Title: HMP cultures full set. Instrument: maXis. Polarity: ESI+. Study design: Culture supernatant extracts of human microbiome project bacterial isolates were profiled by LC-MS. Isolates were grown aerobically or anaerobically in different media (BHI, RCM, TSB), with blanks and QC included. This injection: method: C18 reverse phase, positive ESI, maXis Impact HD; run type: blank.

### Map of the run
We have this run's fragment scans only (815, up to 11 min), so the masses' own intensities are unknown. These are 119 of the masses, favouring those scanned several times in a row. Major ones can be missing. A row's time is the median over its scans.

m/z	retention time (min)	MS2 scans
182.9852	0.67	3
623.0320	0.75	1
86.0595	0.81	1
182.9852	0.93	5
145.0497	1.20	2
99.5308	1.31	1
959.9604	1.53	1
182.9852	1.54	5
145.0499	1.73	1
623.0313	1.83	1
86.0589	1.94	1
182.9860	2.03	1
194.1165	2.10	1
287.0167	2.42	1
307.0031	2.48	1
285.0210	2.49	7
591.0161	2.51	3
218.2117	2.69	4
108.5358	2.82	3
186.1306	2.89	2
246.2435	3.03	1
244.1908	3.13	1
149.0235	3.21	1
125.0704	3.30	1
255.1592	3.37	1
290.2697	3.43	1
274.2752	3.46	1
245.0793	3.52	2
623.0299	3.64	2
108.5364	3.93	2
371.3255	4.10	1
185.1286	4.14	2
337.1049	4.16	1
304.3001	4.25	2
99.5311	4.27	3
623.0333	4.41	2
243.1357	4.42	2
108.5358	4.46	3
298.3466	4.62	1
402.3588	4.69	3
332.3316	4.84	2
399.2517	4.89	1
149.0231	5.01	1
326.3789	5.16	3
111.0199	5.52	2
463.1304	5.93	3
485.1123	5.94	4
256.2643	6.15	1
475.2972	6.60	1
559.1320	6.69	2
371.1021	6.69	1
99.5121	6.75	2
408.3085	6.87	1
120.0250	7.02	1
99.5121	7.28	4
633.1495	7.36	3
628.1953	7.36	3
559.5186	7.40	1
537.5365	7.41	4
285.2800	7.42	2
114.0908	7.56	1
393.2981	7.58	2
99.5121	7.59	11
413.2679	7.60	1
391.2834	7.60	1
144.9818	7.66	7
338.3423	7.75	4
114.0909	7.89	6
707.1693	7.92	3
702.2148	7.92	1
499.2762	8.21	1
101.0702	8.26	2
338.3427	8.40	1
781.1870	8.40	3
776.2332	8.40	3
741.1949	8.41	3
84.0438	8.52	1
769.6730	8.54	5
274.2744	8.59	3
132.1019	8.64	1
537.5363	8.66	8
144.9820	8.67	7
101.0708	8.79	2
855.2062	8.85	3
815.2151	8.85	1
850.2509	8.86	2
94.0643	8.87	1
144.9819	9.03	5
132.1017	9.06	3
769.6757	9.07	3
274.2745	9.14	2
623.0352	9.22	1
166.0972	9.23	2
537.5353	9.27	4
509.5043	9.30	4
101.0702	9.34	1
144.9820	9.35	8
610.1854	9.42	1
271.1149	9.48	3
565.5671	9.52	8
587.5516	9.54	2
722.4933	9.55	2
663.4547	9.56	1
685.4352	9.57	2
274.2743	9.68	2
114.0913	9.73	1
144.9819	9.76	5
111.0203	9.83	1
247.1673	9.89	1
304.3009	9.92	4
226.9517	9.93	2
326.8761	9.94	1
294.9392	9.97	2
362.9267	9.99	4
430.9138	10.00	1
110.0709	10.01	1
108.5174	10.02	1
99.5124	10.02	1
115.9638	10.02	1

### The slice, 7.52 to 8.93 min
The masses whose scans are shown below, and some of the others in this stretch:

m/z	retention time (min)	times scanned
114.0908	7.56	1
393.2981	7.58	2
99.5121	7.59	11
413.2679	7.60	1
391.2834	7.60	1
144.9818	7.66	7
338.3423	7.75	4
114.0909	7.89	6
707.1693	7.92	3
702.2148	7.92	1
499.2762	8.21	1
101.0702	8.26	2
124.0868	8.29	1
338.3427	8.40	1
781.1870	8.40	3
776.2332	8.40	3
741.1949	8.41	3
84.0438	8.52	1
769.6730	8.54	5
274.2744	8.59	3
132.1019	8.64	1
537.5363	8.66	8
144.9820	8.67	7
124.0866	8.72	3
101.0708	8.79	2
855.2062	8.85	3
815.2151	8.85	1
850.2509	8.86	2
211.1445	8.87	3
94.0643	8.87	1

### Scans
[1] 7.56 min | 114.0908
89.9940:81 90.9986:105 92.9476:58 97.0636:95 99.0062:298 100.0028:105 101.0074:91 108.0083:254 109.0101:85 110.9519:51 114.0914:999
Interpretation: Tentative composition C6H12NO+. A better scan would help confirm this.

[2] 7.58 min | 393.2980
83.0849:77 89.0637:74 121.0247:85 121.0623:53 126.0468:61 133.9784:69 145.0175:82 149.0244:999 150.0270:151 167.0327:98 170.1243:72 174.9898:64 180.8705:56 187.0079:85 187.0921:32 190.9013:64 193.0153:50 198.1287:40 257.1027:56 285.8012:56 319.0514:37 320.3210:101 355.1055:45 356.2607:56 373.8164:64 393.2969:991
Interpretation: Tentative composition C22H42NaO4+. A better scan would help confirm this.

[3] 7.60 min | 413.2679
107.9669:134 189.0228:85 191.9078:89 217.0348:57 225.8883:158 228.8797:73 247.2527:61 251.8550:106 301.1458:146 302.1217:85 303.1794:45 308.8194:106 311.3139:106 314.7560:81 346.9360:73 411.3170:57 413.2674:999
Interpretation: Tentative composition C24H38NaO4+. A better scan would help confirm this.

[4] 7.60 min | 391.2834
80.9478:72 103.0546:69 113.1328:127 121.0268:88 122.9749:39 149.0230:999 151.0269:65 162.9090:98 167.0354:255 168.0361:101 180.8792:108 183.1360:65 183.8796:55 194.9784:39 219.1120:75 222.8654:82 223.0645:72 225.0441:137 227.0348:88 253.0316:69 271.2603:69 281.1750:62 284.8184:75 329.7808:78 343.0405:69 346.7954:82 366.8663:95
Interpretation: Likely formula C24H38O4 ([M+H]+, ion C24H39O4+). Estimated probability 0.91. Class: Benzene and substituted derivatives.
Annotated peaks:
- 103.0546: C8H7+
- 113.1328: C8H17+
- 149.0230: C8H5O3+
- 183.1360: C11H19O2+
- 271.2603: C17H35O2+
- 281.1750: C16H25O4+
Ranked candidates for C24H38O4 [M+H]+:
- 0.08 2-hexadecoxycarbonylbenzoic acid, CCCCCCCCCCCCCCCCOC(=O)c1ccccc1C(=O)O
- 0.04 Dioctyl Phthalate, CCCCCCCCOC(=O)c1ccccc1C(=O)OCCCCCCCC
- 0.88 none of these

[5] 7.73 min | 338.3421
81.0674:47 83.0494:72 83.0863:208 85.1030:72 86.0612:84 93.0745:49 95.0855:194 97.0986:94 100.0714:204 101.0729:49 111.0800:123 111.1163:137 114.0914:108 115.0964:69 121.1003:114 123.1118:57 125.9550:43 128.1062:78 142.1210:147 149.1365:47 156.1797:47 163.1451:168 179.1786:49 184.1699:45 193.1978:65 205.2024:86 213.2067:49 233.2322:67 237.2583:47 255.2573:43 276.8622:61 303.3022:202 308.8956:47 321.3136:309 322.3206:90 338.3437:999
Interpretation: Likely the lipid FA 22:1 amide (C22H43NO, [M+H]+). Estimated probability 0.74.
Annotated peaks:
- 83.0494: C5H7O+
- 83.0863: C6H11+
- 95.0855: C7H11+
- 111.0800: C7H11O+
- 111.1163: C8H15+
- 114.0914: C6H12NO+
- 121.1003: C9H13+
- 128.1062: C7H14NO+
- 142.1210: C8H16NO+
- 179.1786: C13H23+
- 184.1699: C11H22NO+
- 237.2583: C17H33+
- 303.3022: C22H39+
- 321.3136: C22H41O+
- 338.3437: C22H44NO+ precursor

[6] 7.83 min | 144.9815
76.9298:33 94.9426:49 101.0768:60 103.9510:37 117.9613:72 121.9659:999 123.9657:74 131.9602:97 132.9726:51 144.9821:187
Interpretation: Reads as inorganic or metal-containing ion. Estimated probability 0.80.

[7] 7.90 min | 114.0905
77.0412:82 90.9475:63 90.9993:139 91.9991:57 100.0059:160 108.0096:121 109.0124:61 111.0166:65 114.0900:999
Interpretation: The ion is C6H12NO+. A better scan would help confirm this.

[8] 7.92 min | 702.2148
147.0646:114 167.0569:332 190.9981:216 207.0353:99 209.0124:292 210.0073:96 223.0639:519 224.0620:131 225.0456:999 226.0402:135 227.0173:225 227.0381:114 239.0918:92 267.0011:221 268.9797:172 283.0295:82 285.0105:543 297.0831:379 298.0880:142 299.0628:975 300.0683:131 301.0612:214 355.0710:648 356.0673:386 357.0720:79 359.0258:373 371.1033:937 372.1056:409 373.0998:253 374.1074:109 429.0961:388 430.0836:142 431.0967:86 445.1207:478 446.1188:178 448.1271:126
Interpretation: Reads as siloxane background ion. Estimated probability 0.95.

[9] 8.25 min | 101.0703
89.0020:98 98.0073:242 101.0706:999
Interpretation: Tentative composition C4H9N2O+. A better scan would help confirm this.

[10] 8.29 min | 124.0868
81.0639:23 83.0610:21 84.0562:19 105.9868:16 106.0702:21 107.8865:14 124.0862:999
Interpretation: Tentative composition C6H10N3+.

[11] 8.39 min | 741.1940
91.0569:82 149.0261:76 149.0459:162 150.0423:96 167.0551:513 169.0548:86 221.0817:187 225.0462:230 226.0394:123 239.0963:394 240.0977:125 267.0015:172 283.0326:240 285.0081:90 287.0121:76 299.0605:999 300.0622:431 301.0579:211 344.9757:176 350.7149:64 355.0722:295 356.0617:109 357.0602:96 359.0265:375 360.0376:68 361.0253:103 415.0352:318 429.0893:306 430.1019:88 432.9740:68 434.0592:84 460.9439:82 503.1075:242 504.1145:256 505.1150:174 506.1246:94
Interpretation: Reads as siloxane background ion. A better scan would help confirm this. Estimated probability 0.93.

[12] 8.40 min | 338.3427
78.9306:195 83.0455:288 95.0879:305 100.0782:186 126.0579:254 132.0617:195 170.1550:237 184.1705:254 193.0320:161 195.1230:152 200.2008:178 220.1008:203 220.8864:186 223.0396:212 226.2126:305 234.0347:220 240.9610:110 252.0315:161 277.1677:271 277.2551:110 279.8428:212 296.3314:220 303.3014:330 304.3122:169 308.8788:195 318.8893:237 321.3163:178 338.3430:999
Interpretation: Tentative composition C22H44NO+. Much of the strong signal is not assigned to this ion.

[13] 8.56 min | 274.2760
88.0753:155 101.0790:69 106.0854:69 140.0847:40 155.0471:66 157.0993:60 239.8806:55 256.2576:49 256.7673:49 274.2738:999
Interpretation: Tentative composition C16H36NO2+. A better scan would help confirm this.

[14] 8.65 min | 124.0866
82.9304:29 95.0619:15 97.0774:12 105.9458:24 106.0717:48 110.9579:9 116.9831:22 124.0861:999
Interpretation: Tentative composition C6H10N3+. A better scan would help confirm this.

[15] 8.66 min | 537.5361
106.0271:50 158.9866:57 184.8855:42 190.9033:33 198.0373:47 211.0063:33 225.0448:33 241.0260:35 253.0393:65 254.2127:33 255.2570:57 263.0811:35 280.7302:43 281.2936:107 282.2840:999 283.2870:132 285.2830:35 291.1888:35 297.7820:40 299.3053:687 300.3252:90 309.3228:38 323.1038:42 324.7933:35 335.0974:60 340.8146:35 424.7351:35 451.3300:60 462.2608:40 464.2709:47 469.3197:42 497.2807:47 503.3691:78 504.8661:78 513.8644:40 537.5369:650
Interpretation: Tentative composition C34H69N2O2+.

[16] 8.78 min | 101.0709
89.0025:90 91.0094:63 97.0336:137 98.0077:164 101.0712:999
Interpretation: Tentative composition C4H9N2O+. A better scan would help confirm this.

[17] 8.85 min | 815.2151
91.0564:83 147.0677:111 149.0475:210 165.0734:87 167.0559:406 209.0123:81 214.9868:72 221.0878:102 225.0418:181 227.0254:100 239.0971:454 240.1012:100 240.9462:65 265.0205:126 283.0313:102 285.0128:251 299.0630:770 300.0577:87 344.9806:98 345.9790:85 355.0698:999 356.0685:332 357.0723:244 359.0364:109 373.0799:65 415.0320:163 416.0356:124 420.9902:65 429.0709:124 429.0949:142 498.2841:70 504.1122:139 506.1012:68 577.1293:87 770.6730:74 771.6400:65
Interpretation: Reads as siloxane background ion. Estimated probability 0.95.

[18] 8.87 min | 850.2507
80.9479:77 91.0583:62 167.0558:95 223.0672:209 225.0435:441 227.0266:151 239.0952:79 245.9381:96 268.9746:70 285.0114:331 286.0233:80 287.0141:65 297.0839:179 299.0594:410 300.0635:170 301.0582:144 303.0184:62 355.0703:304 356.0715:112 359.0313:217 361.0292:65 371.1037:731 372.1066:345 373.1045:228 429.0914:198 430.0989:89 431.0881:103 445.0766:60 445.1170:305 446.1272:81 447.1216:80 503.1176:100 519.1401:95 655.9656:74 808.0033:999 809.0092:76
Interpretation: Reads as siloxane background ion. Estimated probability 0.95.

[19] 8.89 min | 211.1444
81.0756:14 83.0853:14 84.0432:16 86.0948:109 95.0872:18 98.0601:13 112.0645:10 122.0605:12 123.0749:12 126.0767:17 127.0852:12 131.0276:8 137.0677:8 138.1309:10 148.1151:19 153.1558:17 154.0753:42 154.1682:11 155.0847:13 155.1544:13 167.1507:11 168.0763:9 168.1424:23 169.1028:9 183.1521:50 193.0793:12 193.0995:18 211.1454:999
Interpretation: Fragments with one fitting formula: 155.1544 C9H19N2+, 122.0605 C7H8NO+, 83.0853 C6H11+.

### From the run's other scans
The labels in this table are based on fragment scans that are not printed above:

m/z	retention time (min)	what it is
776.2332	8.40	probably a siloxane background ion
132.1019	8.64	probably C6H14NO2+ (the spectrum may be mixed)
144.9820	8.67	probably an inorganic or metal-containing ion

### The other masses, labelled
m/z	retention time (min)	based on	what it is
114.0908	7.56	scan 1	tentatively C6H12NO+
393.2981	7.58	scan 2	tentatively C22H42NaO4+
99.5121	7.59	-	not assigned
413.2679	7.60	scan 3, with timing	probably [M+Na]+ of the molecule that gives 391.2834 (C24H38O4)
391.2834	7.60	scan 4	probably C24H38O4 [M+H]+
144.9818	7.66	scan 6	probably an inorganic or metal-containing ion
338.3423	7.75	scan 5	likely FA 22:1 amide, C22H43NO [M+H]+, usually a lab contaminant
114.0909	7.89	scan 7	probably C6H12NO+
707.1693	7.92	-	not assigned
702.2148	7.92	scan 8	probably a siloxane background ion
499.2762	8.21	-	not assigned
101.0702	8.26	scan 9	tentatively C4H9N2O+
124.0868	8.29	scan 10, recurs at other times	tentatively C6H10N3+ (perhaps background, or a peak's tail)
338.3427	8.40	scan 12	tentatively C22H44NO+ (the spectrum may be mixed)
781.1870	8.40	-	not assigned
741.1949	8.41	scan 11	probably a siloxane background ion
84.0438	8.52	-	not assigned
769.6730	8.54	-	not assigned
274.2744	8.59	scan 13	tentatively C16H36NO2+
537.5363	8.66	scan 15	tentatively C34H69N2O2+
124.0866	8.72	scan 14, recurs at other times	tentatively C6H10N3+ (perhaps background, or a peak's tail)
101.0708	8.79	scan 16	tentatively C4H9N2O+
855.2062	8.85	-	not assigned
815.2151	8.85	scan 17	probably a siloxane background ion
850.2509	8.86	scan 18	probably a siloxane background ion
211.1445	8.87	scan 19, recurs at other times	not assigned (perhaps background, or a peak's tail)
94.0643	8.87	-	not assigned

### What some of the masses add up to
- At 7.60 min, 2 masses probably come from one molecule, C24H38O4: 391.2834 [M+H]+ and 413.2679 [M+Na]+.